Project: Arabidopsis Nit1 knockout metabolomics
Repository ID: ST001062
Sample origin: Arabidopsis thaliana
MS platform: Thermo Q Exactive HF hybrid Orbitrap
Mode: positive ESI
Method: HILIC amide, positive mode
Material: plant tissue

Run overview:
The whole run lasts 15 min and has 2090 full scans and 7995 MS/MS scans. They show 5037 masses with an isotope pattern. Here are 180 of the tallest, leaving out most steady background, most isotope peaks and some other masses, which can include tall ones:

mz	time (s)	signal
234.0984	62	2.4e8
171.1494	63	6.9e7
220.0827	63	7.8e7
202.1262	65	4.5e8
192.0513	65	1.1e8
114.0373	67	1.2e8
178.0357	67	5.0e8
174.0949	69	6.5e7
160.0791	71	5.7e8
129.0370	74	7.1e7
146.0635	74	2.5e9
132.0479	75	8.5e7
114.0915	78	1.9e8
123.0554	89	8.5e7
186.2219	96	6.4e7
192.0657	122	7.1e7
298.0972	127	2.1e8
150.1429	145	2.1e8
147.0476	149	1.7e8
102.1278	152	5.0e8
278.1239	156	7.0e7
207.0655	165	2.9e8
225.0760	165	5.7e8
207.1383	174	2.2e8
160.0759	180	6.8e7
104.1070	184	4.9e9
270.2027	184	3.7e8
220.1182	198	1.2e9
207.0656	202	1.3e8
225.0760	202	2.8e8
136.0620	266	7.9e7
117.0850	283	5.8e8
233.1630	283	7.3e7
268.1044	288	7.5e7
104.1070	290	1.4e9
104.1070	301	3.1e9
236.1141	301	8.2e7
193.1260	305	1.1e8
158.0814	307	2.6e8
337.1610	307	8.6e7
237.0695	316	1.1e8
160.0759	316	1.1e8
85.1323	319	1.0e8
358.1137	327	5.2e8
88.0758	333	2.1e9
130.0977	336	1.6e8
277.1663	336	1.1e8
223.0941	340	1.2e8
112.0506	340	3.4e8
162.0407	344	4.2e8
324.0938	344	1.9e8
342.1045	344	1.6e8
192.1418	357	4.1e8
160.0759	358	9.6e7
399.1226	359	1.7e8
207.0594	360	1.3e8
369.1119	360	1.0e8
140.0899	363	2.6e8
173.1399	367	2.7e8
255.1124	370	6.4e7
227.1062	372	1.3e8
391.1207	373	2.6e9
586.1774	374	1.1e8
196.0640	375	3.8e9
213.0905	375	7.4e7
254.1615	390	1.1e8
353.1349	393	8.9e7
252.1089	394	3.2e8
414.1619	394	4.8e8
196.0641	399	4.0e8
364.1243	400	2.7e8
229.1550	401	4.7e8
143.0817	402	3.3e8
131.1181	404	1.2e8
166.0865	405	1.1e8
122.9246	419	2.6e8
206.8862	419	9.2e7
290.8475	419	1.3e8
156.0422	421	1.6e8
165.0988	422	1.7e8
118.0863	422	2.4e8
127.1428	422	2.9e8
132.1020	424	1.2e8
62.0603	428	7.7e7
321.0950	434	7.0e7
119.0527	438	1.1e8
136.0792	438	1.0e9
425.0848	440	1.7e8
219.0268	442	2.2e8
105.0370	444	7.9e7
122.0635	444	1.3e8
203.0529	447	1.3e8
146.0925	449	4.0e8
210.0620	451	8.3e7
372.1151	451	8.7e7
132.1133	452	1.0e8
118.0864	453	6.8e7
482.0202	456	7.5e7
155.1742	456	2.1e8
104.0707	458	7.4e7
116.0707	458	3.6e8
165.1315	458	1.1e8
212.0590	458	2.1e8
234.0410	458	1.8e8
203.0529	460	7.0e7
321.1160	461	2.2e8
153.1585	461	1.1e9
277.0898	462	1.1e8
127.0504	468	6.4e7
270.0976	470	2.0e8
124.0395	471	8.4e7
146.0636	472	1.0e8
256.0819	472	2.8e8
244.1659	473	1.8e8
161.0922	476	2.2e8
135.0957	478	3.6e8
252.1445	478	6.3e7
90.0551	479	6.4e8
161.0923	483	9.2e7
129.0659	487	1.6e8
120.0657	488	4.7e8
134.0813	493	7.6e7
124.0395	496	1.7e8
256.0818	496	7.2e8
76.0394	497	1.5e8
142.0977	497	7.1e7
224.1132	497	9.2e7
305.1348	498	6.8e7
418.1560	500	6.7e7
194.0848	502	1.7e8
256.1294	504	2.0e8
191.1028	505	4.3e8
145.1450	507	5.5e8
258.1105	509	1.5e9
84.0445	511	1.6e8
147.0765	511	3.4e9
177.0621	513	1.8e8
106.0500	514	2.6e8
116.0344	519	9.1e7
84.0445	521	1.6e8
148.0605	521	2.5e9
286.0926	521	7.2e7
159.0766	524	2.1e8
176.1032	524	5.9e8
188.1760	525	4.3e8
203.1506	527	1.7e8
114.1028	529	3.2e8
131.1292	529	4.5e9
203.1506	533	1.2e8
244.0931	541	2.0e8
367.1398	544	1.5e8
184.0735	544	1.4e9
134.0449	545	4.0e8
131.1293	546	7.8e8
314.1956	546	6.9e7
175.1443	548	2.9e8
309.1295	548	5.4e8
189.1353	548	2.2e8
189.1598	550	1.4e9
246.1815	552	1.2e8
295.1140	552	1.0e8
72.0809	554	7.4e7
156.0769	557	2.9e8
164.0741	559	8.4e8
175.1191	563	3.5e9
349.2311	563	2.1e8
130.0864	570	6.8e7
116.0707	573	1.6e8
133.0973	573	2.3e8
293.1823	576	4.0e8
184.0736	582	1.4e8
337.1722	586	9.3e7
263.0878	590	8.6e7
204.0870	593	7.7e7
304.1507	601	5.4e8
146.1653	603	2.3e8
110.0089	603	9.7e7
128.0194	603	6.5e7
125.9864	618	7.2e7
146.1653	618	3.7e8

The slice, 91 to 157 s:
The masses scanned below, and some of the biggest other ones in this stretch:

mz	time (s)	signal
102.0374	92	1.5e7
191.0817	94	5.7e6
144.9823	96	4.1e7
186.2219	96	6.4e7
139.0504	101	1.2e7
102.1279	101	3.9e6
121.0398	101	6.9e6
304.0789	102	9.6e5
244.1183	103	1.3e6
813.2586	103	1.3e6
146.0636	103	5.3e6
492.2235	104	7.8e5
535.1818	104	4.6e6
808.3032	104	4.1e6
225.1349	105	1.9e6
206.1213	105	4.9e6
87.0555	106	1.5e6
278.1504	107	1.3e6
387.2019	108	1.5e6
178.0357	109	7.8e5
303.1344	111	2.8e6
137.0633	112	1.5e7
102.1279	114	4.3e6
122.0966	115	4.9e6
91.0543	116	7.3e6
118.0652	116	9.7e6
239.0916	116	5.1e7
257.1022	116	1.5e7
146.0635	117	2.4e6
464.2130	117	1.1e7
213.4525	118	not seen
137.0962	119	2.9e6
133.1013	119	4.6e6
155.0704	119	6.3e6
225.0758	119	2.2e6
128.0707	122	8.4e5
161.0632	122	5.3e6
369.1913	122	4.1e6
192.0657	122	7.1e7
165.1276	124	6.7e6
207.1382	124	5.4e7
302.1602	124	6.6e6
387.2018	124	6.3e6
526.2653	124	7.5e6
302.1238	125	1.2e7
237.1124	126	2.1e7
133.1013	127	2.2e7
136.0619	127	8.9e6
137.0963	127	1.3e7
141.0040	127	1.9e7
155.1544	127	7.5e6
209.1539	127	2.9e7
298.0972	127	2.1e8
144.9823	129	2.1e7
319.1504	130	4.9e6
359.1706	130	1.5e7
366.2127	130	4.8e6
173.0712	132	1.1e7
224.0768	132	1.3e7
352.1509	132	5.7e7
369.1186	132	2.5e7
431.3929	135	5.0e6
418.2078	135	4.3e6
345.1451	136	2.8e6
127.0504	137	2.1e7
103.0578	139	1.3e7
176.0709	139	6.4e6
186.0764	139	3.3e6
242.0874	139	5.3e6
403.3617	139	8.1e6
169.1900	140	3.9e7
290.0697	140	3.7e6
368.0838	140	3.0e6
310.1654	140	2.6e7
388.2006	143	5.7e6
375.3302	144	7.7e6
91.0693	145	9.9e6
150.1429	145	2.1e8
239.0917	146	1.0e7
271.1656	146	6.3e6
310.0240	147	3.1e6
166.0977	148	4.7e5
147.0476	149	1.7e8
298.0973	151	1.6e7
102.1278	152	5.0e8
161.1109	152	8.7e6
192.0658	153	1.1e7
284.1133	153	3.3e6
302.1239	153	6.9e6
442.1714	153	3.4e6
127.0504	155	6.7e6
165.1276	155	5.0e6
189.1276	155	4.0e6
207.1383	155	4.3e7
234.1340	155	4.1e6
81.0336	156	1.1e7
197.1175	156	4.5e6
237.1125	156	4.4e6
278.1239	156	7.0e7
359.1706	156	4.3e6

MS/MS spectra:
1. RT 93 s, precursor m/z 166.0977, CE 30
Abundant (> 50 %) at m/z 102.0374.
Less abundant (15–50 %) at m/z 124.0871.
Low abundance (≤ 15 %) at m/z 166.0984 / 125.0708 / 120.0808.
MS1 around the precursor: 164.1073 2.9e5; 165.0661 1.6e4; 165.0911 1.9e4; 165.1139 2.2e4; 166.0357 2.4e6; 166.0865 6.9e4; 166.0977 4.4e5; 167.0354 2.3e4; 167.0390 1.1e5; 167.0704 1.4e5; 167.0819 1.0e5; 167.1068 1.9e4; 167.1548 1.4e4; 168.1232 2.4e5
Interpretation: Ion C8H12N3O+, likely [M+H]+ of C8H11N3O; structure open. Much of the strong signal is not assigned to this ion. The spectrum may be mixed.

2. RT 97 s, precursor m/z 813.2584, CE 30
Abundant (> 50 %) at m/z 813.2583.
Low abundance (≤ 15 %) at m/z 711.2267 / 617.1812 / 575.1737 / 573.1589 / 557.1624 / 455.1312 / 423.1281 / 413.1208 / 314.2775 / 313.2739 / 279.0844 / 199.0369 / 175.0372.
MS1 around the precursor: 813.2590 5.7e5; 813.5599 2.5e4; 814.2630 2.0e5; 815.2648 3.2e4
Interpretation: Ion C38H46NaO18+, likely [M+Na]+ of C38H46O18; structure open. Another ion of the same compound would help confirm this. (p = 0.89).
Annotated peaks:
  813.2583 = C38H46NaO18+ (precursor)
  711.2267 = C34H40NaO15+
  575.1737 = C26H32NaO13+
  573.1589 = C26H30NaO13+
  557.1624 = C26H30NaO12+
  455.1312 = C22H24NaO9+
  423.1281 = C20H23O10+
  413.1208 = C20H22NaO8+
  313.2739 = C19H37O3+
  279.0844 = C12H16NaO6+
  199.0369 = C10H8NaO3+
  175.0372 = C8H8NaO3+

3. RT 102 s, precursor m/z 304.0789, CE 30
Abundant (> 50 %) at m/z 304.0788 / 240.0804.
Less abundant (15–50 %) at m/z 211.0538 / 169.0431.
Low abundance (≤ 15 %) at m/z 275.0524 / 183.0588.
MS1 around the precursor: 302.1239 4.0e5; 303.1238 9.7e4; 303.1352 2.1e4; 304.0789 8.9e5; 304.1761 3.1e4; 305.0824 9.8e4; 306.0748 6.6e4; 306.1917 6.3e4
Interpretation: C11H18N3O3S2+ fits the precursor's mass; [M+H]+ of C11H17N3O3S2. Structure not assigned.
Annotated peaks:
  304.0788 = C11H18N3O3S2+ (precursor)
  275.0524 = C10H15N2O3S2+
  240.0804 = C10H14N3O2S+
  211.0538 = C9H11N2O2S+
  183.0588 = C8H11N2OS+
  169.0431 = C7H9N2OS+

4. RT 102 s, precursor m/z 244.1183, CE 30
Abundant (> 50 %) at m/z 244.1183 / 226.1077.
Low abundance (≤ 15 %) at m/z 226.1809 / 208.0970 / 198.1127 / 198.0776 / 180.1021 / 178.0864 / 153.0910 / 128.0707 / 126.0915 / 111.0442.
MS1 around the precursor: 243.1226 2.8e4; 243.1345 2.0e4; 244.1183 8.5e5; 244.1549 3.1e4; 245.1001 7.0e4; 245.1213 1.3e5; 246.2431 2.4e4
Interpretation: Ion formula C11H18NO5+; adduct and structure open. (p = 1.00).
Annotated peaks:
  244.1183 = C11H18NO5+ (precursor)
  226.1077 = C11H16NO4+
  208.0970 = C11H14NO3+
  198.1127 = C10H16NO3+
  178.0864 = C10H12NO2+
  153.0910 = C9H13O2+

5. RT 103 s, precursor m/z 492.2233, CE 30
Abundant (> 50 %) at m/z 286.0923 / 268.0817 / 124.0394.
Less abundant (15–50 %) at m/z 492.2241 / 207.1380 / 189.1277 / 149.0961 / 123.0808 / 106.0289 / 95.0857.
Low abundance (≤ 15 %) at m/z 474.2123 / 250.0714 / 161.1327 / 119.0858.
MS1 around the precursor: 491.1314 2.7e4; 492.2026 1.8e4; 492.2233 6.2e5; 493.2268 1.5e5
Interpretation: Ion formula C25H34NO9+; adduct and structure open. (p = 0.94).
Annotated peaks:
  492.2241 = C25H34NO9+ (precursor)
  474.2123 = C25H32NO8+
  286.0923 = C12H16NO7+
  268.0817 = C12H14NO6+
  250.0714 = C12H12NO5+
  207.1380 = C13H19O2+
  189.1277 = C13H17O+
  161.1327 = C12H17+
  149.0961 = C10H13O+
  124.0394 = C6H6NO2+
  123.0808 = C8H11O+
  119.0858 = C9H11+
  106.0289 = C6H4NO+
  95.0857 = C7H11+

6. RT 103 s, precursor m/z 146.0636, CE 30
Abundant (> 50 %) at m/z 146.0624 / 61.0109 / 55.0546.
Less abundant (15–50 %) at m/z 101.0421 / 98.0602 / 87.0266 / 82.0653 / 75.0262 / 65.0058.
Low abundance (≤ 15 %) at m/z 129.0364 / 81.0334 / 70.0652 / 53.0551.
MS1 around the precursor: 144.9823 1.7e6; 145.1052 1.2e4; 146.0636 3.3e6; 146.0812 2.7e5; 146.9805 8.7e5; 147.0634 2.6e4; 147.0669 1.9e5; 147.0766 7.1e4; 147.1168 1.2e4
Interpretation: Ion formula C6H12NOS+; adduct and structure open. (p = 1.00). Class: Sulfoxides.
Annotated peaks:
  146.0624 = C6H12NOS+ (precursor)
  129.0364 = C6H9OS+
  101.0421 = C5H9S+
  98.0602 = C5H8NO+
  87.0266 = C4H7S+
  82.0653 = C5H8N+
  81.0334 = C5H5O+
  75.0262 = C3H7S+
  70.0652 = C4H8N+
  65.0058 = CH5OS+
  61.0109 = C2H5S+
  55.0546 = C4H7+

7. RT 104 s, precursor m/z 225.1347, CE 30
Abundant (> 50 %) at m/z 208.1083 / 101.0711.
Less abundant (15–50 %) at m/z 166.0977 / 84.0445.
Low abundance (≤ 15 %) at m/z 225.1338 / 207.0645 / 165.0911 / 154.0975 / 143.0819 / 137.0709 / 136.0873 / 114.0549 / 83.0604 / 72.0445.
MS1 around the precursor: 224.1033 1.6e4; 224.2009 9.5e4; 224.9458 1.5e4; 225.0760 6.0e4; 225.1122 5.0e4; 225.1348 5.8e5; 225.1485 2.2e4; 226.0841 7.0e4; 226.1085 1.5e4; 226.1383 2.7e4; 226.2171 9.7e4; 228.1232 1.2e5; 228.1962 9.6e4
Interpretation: Ion formula C10H17N4O2+; adduct and structure open. (p = 0.94).
Annotated peaks:
  225.1338 = C10H17N4O2+ (precursor)
  208.1083 = C10H14N3O2+
  166.0977 = C8H12N3O+
  154.0975 = C7H12N3O+
  137.0709 = C7H9N2O+
  101.0711 = C4H9N2O+
  84.0445 = C4H6NO+
  83.0604 = C4H7N2+
  72.0445 = C3H6NO+

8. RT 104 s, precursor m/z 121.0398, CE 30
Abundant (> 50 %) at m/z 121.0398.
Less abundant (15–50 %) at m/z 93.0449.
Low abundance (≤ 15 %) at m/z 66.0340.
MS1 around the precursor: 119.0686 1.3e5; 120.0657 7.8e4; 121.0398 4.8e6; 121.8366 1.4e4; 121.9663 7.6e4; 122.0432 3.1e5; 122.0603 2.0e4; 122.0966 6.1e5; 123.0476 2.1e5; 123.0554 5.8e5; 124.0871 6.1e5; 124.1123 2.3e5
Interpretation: Ion formula C6H5N2O+; adduct and structure open. (p = 1.00).
Annotated peaks:
  121.0398 = C6H5N2O+ (precursor)
  93.0449 = C5H5N2+
  66.0340 = C4H4N+
Candidates for C6H4N2O [M+H]+, with the chance of each:
  2-formylpyrrole-1-carbonitrile, N#Cn1cccc1C=O: 0.04
  pyrrolo[1,2-a]imidazol-5-one, O=C1C=Cc2nccn21: 0.04
  5-formyl-1H-pyrrole-2-carbonitrile, N#Cc1ccc(C=O)[nH]1: 0.04
  something else: 0.88

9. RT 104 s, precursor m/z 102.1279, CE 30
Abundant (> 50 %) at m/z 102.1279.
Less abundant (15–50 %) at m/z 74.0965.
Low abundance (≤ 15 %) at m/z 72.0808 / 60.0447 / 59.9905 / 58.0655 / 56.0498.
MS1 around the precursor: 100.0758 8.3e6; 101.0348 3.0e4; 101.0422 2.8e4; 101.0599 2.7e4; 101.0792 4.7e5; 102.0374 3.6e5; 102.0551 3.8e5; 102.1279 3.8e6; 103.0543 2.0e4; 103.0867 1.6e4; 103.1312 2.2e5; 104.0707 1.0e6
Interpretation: Ion C6H16N+, likely [M+H]+ of C6H15N; structure open. (p = 0.91). Class: Organonitrogen compounds.
Annotated peaks:
  102.1279 = C6H16N+ (precursor)
  74.0965 = C4H12N+
  72.0808 = C4H10N+
  58.0655 = C3H8N+
Candidates for C6H15N [M+H]+, with the chance of each:
  Triethylamine, CCN(CC)CC: 0.45
  something else: 0.55

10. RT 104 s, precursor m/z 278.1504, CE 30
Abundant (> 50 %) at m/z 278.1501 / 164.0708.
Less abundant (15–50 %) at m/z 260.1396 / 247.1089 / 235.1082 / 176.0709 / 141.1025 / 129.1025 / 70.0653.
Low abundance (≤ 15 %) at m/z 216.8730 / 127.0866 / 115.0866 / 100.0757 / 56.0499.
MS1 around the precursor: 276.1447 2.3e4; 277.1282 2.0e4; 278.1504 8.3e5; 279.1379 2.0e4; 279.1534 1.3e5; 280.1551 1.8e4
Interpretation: Ion C14H20N3O3+, likely [M+H]+ of C14H19N3O3; structure open. (p = 0.92).
Annotated peaks:
  278.1501 = C14H20N3O3+ (precursor)
  260.1396 = C14H18N3O2+
  247.1089 = C13H15N2O3+
  235.1082 = C12H15N2O3+
  176.0709 = C10H10NO2+
  164.0708 = C9H10NO2+
  141.1025 = C7H13N2O+
  129.1025 = C6H13N2O+
  127.0866 = C6H11N2O+
  115.0866 = C5H11N2O+
  100.0757 = C5H10NO+
  70.0653 = C4H8N+
  56.0499 = C3H6N+

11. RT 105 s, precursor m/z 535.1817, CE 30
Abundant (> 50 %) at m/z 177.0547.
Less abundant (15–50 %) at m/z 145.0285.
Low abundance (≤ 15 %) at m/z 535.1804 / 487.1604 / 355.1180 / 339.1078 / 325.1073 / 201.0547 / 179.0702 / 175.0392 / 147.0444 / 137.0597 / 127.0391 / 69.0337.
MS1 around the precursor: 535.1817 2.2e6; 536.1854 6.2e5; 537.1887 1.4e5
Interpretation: Ion formula C26H31O12+; adduct and structure open. (p = 0.99).
Annotated peaks:
  535.1804 = C26H31O12+ (precursor)
  339.1078 = C16H19O8+
  325.1073 = C19H17O5+
  201.0547 = C12H9O3+
  177.0547 = C10H9O3+
  145.0285 = C9H5O2+

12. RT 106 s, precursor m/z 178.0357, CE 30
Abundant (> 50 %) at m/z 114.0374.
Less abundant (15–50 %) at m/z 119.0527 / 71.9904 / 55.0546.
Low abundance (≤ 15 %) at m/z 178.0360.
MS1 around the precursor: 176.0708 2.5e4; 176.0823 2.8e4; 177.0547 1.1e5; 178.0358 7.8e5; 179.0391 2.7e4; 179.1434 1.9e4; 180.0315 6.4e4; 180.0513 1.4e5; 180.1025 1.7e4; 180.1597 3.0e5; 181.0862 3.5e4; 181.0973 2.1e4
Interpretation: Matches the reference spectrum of sulforaphane. Formula C6H11NOS2, ion [M+H]+, structure C(=S)=NCCCCS(C)=O. Belongs to Sulfoxides.
Annotated peaks:
  178.0360 = C6H12NOS2+ (precursor)
  119.0527 = C5H11OS+ from *CCCCS(C)=O
  114.0374 = C5H8NS+ from *CCCCN=C=S
  71.9904 = C2H2NS+
  55.0546 = C4H7+

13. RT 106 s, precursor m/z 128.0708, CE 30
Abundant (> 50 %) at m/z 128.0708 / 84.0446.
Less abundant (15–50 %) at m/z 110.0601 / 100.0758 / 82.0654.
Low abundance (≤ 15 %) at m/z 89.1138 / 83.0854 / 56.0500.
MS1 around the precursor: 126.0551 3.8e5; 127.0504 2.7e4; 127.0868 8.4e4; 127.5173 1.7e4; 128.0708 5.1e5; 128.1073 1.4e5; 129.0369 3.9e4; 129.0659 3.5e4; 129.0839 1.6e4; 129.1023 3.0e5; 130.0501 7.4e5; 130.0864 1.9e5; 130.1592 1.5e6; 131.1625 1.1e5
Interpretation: Ion formula C6H10NO2+; adduct and structure open. (p = 1.00).
Annotated peaks:
  128.0708 = C6H10NO2+ (precursor)
  110.0601 = C6H8NO+
  100.0758 = C5H10NO+
  84.0446 = C4H6NO+
  82.0654 = C5H8N+
  56.0500 = C3H6N+

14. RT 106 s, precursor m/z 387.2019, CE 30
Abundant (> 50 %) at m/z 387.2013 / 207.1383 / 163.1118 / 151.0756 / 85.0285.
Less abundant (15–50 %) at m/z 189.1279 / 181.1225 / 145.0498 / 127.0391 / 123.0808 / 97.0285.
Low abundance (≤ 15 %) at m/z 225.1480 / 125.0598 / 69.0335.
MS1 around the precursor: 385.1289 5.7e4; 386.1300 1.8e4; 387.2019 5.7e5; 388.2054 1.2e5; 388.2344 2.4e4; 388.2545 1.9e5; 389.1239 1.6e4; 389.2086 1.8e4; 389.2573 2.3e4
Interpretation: Ion formula C19H31O8+; adduct and structure open. (p = 0.98).
Annotated peaks:
  387.2013 = C19H31O8+ (precursor)
  225.1480 = C13H21O3+
  207.1383 = C13H19O2+
  189.1279 = C13H17O+
  181.1225 = C11H17O2+
  163.1118 = C11H15O+
  151.0756 = C9H11O2+
  145.0498 = C6H9O4+
  127.0391 = C6H7O3+
  125.0598 = C7H9O2+
  123.0808 = C8H11O+
  97.0285 = C5H5O2+
  85.0285 = C4H5O2+
  69.0335 = C4H5O+

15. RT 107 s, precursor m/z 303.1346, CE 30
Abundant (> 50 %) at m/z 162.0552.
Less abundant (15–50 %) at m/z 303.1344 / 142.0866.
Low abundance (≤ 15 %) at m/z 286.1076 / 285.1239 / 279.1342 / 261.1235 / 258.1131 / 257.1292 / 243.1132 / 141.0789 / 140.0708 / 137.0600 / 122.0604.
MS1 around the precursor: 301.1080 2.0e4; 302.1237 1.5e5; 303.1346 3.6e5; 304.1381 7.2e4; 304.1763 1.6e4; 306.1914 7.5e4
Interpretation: Ion C16H19N2O4+, likely [M+H]+ of C16H18N2O4; structure open. (p = 0.85).
Annotated peaks:
  303.1344 = C16H19N2O4+ (precursor)
  286.1076 = C16H16NO4+
  285.1239 = C16H17N2O3+
  261.1235 = C14H17N2O3+
  162.0552 = C9H8NO2+
  142.0866 = C7H12NO2+
  140.0708 = C7H10NO2+
  137.0600 = C8H9O2+

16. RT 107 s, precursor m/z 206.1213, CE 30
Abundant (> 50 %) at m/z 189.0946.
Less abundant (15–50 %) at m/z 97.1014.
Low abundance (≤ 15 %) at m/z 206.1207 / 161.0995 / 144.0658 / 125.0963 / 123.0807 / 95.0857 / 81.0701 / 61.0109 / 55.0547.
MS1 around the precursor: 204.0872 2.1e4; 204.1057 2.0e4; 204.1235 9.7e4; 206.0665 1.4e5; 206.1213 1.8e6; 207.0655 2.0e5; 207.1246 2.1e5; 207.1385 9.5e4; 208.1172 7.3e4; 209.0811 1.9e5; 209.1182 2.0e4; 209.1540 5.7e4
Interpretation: Ion formula C9H20NO2S+; adduct and structure open. (p = 0.99).
Annotated peaks:
  206.1207 = C9H20NO2S+ (precursor)
  189.0946 = C9H17O2S+
  161.0995 = C8H17OS+
  125.0963 = C8H13O+
  123.0807 = C8H11O+
  97.1014 = C7H13+
  95.0857 = C7H11+
  55.0547 = C4H7+

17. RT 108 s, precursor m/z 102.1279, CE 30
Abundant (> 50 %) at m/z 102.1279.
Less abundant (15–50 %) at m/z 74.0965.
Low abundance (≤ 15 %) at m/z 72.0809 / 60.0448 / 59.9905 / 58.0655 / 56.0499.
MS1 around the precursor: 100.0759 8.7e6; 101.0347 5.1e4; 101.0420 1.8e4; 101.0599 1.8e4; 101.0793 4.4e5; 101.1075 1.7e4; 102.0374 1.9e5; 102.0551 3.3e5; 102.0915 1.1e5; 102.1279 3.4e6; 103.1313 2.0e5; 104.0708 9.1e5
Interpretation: Ion C6H16N+, likely [M+H]+ of C6H15N; structure open. (p = 0.92). Class: Organonitrogen compounds.
Annotated peaks:
  102.1279 = C6H16N+ (precursor)
  74.0965 = C4H12N+
  72.0809 = C4H10N+
  58.0655 = C3H8N+
Candidates for C6H15N [M+H]+, with the chance of each:
  Triethylamine, CCN(CC)CC: 0.45
  something else: 0.55

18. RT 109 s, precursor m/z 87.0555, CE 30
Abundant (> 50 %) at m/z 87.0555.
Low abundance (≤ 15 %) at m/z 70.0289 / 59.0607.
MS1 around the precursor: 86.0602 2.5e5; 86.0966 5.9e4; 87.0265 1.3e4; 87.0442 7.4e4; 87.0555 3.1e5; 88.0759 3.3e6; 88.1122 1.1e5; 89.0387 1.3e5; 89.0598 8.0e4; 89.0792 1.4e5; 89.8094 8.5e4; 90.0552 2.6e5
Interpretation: Ion C3H7N2O+, likely [M+H]+ of C3H6N2O; structure open. (p = 0.96).
Annotated peaks:
  87.0555 = C3H7N2O+ (precursor)
  70.0289 = C3H4NO+
  59.0607 = C2H7N2+
Candidates for C3H6N2O [M+H]+, with the chance of each:
  2-Imidazolidinone, O=C1NCCN1: 0.16
  N-(1-aminoethenyl)formamide, C=C(N)NC=O: 0.10
  3-oxopropanimidamide, N=C(N)CC=O: 0.08
  2-oxopropanimidamide, CC(=O)C(=N)N: 0.07
  3-aminoazetidin-2-one, NC1CNC1=O: 0.04
  something else: 0.55

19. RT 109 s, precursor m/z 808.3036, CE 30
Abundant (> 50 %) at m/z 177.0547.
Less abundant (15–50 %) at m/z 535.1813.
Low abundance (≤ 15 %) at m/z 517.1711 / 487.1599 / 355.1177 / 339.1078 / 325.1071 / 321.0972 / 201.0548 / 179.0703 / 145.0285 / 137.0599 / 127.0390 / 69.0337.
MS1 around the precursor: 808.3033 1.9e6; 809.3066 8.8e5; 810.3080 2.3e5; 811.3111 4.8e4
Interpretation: This mass peaks at the same time as that of scan 2, and the two masses fit one molecule, C38H46O18, as [M+Na]+ there and [M+NH4]+ here. So this ion is probably C38H50NO18+.
Annotated peaks:
  535.1813 = C26H31O12+
  517.1711 = C26H29O11+
  487.1599 = C25H27O10+
  355.1177 = C20H19O6+
  339.1078 = C16H19O8+
  325.1071 = C19H17O5+
  321.0972 = C16H17O7+
  201.0548 = C12H9O3+
  179.0703 = C10H11O3+
  177.0547 = C10H9O3+
  145.0285 = C9H5O2+
  137.0599 = C8H9O2+
  127.0390 = C6H7O3+

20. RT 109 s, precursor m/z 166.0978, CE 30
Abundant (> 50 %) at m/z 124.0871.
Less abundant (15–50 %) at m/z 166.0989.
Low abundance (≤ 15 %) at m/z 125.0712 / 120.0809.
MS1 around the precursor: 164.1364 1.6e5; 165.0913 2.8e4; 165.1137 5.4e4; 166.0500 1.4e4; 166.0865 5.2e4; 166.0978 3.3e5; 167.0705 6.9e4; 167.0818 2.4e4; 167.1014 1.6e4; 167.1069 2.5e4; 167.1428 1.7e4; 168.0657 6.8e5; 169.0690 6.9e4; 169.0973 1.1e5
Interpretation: Ion C8H12N3O+, likely [M+H]+ of C8H11N3O; structure open. (p = 0.85).
Annotated peaks:
  166.0989 = C8H12N3O+ (precursor)
  125.0712 = C6H9N2O+
  124.0871 = C6H10N3+

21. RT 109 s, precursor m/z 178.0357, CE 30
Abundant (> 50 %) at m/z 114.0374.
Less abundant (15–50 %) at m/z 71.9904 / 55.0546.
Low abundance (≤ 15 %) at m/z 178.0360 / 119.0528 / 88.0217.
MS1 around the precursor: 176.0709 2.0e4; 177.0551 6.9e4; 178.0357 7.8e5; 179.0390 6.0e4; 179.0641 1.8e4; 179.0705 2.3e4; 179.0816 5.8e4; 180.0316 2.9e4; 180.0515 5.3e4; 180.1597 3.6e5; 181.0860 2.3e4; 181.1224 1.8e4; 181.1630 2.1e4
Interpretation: [M+H]+ of C6H11NOS2: sulforaphane, C[S+]([O-])CCCCN=C=S, or an isomer much like it. (p = 0.96). Class: Sulfoxides.
Annotated peaks:
  178.0360 = C6H12NOS2+ (precursor)
  119.0528 = C5H11OS+
  114.0374 = C5H8NS+
  71.9904 = C2H2NS+
  55.0546 = C4H7+
Candidates for C6H11NOS2 [M+H]+, with the chance of each:
  sulforaphane, C[S+]([O-])CCCCN=C=S: 0.46
  something else: 0.54

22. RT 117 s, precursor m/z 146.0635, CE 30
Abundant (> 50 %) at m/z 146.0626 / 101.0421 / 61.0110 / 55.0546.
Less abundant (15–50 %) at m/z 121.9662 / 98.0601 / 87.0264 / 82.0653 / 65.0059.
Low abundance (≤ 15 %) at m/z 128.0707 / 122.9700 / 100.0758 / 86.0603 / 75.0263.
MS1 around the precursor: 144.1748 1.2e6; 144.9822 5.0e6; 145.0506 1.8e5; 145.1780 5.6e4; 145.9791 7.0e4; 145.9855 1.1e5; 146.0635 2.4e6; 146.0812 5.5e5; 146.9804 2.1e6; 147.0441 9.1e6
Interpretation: Ion formula C6H12NOS+; adduct and structure open. (p = 0.99).
Annotated peaks:
  146.0626 = C6H12NOS+ (precursor)
  101.0421 = C5H9S+
  100.0758 = C5H10NO+
  98.0601 = C5H8NO+
  87.0264 = C4H7S+
  86.0603 = C4H8NO+
  82.0653 = C5H8N+
  75.0263 = C3H7S+
  65.0059 = CH5OS+
  61.0110 = C2H5S+
  55.0546 = C4H7+

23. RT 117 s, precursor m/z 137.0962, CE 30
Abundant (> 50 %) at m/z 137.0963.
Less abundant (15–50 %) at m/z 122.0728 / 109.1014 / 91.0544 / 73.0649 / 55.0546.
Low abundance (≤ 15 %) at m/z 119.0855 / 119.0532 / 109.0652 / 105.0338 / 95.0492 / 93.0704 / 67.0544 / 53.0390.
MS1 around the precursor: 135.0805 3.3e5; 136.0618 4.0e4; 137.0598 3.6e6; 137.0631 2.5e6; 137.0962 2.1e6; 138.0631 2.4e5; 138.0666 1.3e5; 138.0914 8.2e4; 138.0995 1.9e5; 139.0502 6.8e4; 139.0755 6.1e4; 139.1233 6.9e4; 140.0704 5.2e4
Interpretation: Ion C9H13O+, likely [M+H]+ of C9H12O; structure open. (p = 0.96).
Annotated peaks:
  137.0963 = C9H13O+ (precursor)
  122.0728 = C8H10O+•
  119.0855 = C9H11+
  109.1014 = C8H13+
  109.0652 = C7H9O+
  95.0492 = C6H7O+
  93.0704 = C7H9+
  91.0544 = C7H7+
  73.0649 = C4H9O+
  67.0544 = C5H7+
  55.0546 = C4H7+
  53.0390 = C4H5+
Candidates for C9H12O [M+H]+, with the chance of each:
  Mesitol, Cc1cc(C)c(O)c(C)c1: 0.22
  2,3,6-Trimethylphenol, Cc1ccc(C)c(O)c1C: 0.13
  3,4,5-trimethylphenol, Cc1cc(O)cc(C)c1C: 0.08
  2,3,5-trimethylphenol, Cc1cc(C)c(C)c(O)c1: 0.05
  something else: 0.52

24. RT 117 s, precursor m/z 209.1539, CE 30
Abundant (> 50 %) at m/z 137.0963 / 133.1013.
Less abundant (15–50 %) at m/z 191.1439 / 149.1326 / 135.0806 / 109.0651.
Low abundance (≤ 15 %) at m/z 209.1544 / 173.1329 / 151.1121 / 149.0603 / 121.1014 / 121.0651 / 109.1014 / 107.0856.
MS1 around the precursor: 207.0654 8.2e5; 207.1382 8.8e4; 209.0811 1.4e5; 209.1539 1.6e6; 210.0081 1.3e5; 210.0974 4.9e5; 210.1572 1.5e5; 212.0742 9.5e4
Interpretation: Ion formula C13H21O2+; adduct and structure open. (p = 1.00).
Annotated peaks:
  209.1544 = C13H21O2+ (precursor)
  191.1439 = C13H19O+
  173.1329 = C13H17+
  151.1121 = C10H15O+
  149.1326 = C11H17+
  137.0963 = C9H13O+
  135.0806 = C9H11O+
  133.1013 = C10H13+
  121.1014 = C9H13+
  121.0651 = C8H9O+
  109.1014 = C8H13+
  109.0651 = C7H9O+
  107.0856 = C8H11+

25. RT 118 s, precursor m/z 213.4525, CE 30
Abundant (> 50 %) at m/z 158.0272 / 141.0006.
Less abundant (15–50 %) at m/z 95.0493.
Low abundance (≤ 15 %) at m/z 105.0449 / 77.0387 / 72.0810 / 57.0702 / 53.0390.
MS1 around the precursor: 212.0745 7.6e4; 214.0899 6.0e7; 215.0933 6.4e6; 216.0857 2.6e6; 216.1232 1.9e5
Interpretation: Unknown.

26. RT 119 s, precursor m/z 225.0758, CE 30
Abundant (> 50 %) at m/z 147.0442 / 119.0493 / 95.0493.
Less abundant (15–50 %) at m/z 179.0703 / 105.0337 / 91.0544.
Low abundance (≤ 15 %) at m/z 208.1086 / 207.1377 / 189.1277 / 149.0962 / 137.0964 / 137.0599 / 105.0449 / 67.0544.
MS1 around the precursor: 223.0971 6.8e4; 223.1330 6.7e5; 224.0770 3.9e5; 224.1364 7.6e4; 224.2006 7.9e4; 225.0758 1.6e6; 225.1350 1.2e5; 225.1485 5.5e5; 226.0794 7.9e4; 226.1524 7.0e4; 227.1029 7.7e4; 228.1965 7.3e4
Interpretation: Ion C11H13O5+, likely [M+H]+ of C11H12O5; structure open. (p = 0.80).
Annotated peaks:
  179.0703 = C10H11O3+
  147.0442 = C9H7O2+
  137.0964 = C9H13O+
  137.0599 = C8H9O2+
  119.0493 = C8H7O+
  105.0337 = C7H5O+
  95.0493 = C6H7O+
  91.0544 = C7H7+
  67.0544 = C5H7+

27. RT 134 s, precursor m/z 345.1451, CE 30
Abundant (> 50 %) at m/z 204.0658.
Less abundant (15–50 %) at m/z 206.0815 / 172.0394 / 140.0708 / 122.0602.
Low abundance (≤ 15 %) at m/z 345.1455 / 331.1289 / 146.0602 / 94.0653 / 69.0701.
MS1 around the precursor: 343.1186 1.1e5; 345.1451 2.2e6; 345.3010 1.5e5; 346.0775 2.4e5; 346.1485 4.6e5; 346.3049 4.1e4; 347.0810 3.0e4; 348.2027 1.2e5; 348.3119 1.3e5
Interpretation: Best formula C18H20N2O5 as [M+H]+; not identified further.
Annotated peaks:
  345.1455 = C18H21N2O5+ (precursor)
  206.0815 = C11H12NO3+
  204.0658 = C11H10NO3+
  172.0394 = C10H6NO2+
  140.0708 = C7H10NO2+
  122.0602 = C7H8NO+

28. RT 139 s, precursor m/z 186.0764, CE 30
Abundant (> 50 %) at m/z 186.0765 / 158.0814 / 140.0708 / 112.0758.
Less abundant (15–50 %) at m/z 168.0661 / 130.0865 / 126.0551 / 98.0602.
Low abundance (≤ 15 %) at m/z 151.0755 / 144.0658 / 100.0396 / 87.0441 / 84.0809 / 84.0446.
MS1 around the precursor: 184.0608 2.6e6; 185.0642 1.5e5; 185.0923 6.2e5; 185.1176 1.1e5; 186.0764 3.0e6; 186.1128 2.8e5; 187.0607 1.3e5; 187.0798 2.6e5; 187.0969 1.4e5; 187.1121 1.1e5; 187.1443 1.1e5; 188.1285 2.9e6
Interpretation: Ion formula C8H12NO4+; adduct and structure open. (p = 0.99).
Annotated peaks:
  186.0765 = C8H12NO4+ (precursor)
  168.0661 = C8H10NO3+
  158.0814 = C7H12NO3+
  144.0658 = C6H10NO3+
  140.0708 = C7H10NO2+
  130.0865 = C6H12NO2+
  126.0551 = C6H8NO2+
  112.0758 = C6H10NO+
  100.0396 = C4H6NO2+
  98.0602 = C5H8NO+
  87.0441 = C4H7O2+
  84.0809 = C5H10N+
  84.0446 = C4H6NO+

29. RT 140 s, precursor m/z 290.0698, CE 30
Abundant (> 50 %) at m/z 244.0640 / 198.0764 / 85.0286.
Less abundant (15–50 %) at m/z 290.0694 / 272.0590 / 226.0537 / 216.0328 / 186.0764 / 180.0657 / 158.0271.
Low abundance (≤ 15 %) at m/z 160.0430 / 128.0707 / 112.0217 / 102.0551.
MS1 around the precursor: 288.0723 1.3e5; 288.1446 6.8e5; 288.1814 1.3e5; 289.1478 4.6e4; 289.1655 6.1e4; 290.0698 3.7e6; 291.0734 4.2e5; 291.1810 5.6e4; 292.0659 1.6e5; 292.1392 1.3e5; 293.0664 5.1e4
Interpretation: Ion C11H16NO6S+, likely [M+H]+ of C11H15NO6S; structure open. (p = 0.88). Class: Carboxylic acids and derivatives.
Annotated peaks:
  290.0694 = C11H16NO6S+ (precursor)
  272.0590 = C11H14NO5S+
  244.0640 = C10H14NO4S+
  226.0537 = C10H12NO3S+
  216.0328 = C8H10NO4S+
  198.0764 = C9H12NO4+
  186.0764 = C8H12NO4+
  180.0657 = C9H10NO3+
  160.0430 = C6H10NO2S+
  158.0271 = C6H8NO2S+
  128.0707 = C6H10NO2+
  112.0217 = C5H6NS+
  102.0551 = C4H8NO2+
  85.0286 = C4H5O2+

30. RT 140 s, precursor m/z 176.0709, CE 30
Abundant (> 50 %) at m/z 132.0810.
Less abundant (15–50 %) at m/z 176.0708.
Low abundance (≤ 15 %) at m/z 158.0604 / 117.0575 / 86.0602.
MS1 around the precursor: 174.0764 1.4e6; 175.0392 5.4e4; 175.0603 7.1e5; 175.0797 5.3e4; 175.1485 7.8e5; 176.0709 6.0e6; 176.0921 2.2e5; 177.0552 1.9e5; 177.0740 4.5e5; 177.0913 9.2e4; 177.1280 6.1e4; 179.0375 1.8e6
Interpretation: Ion formula C10H10NO2+; adduct and structure open. (p = 1.00). Class: Indoles and derivatives.
Annotated peaks:
  176.0708 = C10H10NO2+ (precursor)
  158.0604 = C10H8NO+
  132.0810 = C9H10N+

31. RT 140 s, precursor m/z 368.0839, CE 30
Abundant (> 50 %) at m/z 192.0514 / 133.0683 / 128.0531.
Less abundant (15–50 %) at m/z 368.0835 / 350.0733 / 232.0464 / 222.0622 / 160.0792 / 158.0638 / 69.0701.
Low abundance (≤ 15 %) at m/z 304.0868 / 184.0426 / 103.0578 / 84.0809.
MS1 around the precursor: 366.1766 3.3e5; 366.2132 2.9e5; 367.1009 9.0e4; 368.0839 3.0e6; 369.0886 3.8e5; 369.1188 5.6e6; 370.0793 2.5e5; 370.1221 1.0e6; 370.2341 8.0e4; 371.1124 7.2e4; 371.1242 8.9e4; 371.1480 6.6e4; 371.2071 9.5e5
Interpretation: Best ion formula, uncertain: C13H22NO7S2+. (p = 0.81).
Annotated peaks:
  368.0835 = C13H22NO7S2+ (precursor)
  350.0733 = C13H20NO6S2+
  222.0622 = C8H16NO2S2+
  192.0514 = C7H14NOS2+
  184.0426 = C8H10NO2S+
  160.0792 = C7H14NOS+
  158.0638 = C7H12NOS+
  133.0683 = C6H13OS+
  128.0531 = C6H10NS+
  103.0578 = C5H11S+
  84.0809 = C5H10N+
  69.0701 = C5H9+

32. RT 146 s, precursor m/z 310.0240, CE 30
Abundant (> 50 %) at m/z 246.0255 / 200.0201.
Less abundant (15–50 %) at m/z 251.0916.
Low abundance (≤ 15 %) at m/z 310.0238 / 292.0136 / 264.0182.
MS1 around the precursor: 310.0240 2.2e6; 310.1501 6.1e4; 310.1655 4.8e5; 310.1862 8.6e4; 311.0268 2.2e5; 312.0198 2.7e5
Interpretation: Ion C10H16NO4S3+, likely [M+H]+ of C10H15NO4S3; structure open. (p = 0.91).
Annotated peaks:
  310.0238 = C10H16NO4S3+ (precursor)
  292.0136 = C10H14NO3S3+
  246.0255 = C9H12NO3S2+
  200.0201 = C8H10NOS2+

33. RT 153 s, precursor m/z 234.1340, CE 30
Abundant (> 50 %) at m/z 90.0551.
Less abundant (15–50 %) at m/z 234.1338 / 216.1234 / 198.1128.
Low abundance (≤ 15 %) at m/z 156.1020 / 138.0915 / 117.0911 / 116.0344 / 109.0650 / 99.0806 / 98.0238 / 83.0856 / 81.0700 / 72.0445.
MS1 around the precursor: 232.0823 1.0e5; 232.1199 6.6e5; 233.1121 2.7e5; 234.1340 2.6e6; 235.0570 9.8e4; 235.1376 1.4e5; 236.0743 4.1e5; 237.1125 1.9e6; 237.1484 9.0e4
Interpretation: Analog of pantothenic acid (CC(C)(CO)C(O)C(=O)NCCC(=O)O); mass difference +14.0157, +CH2. That gives C10H19NO5 ([M+H]+). The link is tentative.
Annotated peaks:
  234.1338 = C10H20NO5+ (precursor)
  216.1234 = C10H18NO4+
  198.1128 = C10H16NO3+
  156.1020 = C8H14NO2+
  138.0915 = C8H12NO+
  117.0911 = C6H13O2+
  116.0344 = C4H6NO3+
  109.0650 = C7H9O+
  99.0806 = C6H11O+
  98.0238 = C4H4NO2+
  90.0551 = C3H8NO2+
  83.0856 = C6H11+
  81.0700 = C6H9+
  72.0445 = C3H6NO+

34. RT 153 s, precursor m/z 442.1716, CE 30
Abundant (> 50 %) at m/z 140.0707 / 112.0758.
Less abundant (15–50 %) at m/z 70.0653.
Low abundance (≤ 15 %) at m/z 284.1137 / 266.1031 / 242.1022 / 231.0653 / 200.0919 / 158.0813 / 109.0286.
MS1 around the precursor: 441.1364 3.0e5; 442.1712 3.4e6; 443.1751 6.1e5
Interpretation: Ion formula C20H28NO10+; adduct and structure open. (p = 0.96). Class: Carboxylic acids and derivatives.
Annotated peaks:
  284.1137 = C13H18NO6+
  158.0813 = C7H12NO3+
  140.0707 = C7H10NO2+
  112.0758 = C6H10NO+
  109.0286 = C6H5O2+
  70.0653 = C4H8N+

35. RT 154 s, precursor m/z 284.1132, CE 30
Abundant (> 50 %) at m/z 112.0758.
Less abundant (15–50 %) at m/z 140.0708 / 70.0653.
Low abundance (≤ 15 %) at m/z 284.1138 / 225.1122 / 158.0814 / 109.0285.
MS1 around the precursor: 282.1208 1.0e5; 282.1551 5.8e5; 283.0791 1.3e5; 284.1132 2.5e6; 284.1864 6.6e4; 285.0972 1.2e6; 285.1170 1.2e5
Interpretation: Ion formula C13H18NO6+; adduct and structure open. (p = 0.98). Class: Carboxylic acids and derivatives.
Annotated peaks:
  284.1138 = C13H18NO6+ (precursor)
  225.1122 = C12H17O4+
  158.0814 = C7H12NO3+
  140.0708 = C7H10NO2+
  112.0758 = C6H10NO+
  70.0653 = C4H8N+

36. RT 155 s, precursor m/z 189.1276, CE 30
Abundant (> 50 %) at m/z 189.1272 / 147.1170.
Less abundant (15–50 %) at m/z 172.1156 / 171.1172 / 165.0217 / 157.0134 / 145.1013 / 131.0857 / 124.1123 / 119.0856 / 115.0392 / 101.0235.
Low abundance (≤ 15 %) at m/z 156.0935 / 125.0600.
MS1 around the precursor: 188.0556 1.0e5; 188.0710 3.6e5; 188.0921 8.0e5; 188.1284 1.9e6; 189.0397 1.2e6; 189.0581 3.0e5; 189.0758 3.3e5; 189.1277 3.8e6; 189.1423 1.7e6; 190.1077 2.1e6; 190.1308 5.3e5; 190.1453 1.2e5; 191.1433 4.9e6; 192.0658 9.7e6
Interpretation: Best ion formula, uncertain: C13H17O+. May be an in-source fragment. (p = 0.87).
Annotated peaks:
  189.1272 = C13H17O+ (precursor)
  171.1172 = C13H15+
  156.0935 = C12H12+•
  147.1170 = C11H15+
  145.1013 = C11H13+
  131.0857 = C10H11+
  119.0856 = C9H11+

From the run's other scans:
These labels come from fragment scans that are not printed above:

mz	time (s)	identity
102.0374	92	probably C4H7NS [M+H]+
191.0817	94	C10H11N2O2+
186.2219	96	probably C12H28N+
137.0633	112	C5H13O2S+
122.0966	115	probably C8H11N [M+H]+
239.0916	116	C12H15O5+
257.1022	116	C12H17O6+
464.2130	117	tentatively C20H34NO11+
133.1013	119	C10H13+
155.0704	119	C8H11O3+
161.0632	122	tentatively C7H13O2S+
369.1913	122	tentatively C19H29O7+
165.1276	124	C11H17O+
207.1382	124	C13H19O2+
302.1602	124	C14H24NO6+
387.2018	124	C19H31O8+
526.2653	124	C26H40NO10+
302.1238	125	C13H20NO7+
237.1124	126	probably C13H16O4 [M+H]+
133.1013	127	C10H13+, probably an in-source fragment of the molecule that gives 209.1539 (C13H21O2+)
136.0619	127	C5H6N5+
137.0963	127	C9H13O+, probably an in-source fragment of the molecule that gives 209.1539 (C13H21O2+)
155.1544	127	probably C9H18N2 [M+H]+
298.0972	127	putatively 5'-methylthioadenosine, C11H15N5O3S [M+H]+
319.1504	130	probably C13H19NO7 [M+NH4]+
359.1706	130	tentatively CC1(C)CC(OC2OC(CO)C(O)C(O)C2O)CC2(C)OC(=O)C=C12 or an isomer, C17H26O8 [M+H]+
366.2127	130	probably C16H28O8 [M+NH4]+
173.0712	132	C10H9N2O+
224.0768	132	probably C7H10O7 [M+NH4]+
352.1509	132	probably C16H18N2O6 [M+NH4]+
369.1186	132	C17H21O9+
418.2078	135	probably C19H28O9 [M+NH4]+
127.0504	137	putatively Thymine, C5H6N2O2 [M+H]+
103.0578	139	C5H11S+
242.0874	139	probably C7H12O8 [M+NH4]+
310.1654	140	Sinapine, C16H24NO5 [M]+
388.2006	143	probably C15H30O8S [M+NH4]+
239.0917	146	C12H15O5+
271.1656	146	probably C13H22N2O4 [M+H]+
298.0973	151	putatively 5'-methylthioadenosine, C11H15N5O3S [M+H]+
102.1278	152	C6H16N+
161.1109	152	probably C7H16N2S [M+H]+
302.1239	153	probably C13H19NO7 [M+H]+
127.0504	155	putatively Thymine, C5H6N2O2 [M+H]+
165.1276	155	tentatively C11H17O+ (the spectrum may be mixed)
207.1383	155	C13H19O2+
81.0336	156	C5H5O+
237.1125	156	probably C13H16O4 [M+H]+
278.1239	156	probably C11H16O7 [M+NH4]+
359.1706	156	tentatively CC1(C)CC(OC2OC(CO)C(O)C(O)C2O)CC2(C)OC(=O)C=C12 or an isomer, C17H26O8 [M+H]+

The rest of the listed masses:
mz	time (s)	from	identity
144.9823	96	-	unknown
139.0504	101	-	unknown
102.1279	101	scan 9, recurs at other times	probably C6H15N [M+H]+ (perhaps background, or a peak's tail)
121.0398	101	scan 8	C6H5N2O+
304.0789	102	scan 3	probably C11H17N3O3S2 [M+H]+
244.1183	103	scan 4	C11H18NO5+
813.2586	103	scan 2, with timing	probably [M+Na]+ of the molecule that gives 808.3032 (C38H46O18)
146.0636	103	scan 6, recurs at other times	C6H12NOS+ (perhaps background, or a peak's tail)
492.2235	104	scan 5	C25H34NO9+
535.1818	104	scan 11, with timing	C26H31O12+, probably an in-source fragment of the molecule that gives 808.3032 (C38H46O18)
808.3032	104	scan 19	probably C38H46O18 [M+NH4]+
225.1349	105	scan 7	C10H17N4O2+
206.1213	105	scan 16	C9H20NO2S+
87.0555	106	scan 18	probably C3H6N2O [M+H]+
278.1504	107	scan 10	probably C14H19N3O3 [M+H]+
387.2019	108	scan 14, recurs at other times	C19H31O8+ (perhaps background, or a peak's tail)
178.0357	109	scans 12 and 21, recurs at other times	putatively sulforaphane, C6H11NOS2 [M+H]+ (perhaps background, or a peak's tail)
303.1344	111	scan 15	probably C16H18N2O4 [M+H]+
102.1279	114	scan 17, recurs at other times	probably C6H15N [M+H]+ (perhaps background, or a peak's tail)
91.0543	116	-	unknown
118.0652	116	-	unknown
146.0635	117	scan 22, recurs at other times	C6H12NOS+ (perhaps background, or a peak's tail)
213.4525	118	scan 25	unknown
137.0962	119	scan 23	probably C9H12O [M+H]+
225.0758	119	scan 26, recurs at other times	probably C11H12O5 [M+H]+ (perhaps background, or a peak's tail)
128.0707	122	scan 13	C6H10NO2+
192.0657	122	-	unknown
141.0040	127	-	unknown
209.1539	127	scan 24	C13H21O2+
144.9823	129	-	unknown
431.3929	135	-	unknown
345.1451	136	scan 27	probably C18H20N2O5 [M+H]+
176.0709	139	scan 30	C10H10NO2+
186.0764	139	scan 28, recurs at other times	C8H12NO4+ (perhaps background, or a peak's tail)
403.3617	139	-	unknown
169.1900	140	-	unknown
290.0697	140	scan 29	probably C11H15NO6S [M+H]+
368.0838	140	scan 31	tentatively C13H22NO7S2+
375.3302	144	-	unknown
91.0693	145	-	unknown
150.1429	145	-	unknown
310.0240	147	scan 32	probably C10H15NO4S3 [M+H]+
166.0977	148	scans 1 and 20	probably C8H11N3O [M+H]+ (the spectrum may be mixed)
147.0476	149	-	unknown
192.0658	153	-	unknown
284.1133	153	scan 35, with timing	probably [M+H-H2O]+ of the molecule that gives 302.1239 (C13H19NO7)
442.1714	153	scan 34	C20H28NO10+
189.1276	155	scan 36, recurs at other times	tentatively C13H17O+ (perhaps background, or a peak's tail)
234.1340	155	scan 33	probably C10H19NO5 [M+H]+
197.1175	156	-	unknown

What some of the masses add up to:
- At 104 s, 3 masses probably come from one molecule, C38H46O18: 808.3032 [M+NH4]+, 813.2586 [M+Na]+ and 535.1818 fragment.
- At 153 s, 2 masses probably come from one molecule, C13H19NO7: 302.1239 [M+H]+ and 284.1133 [M+H-H2O]+.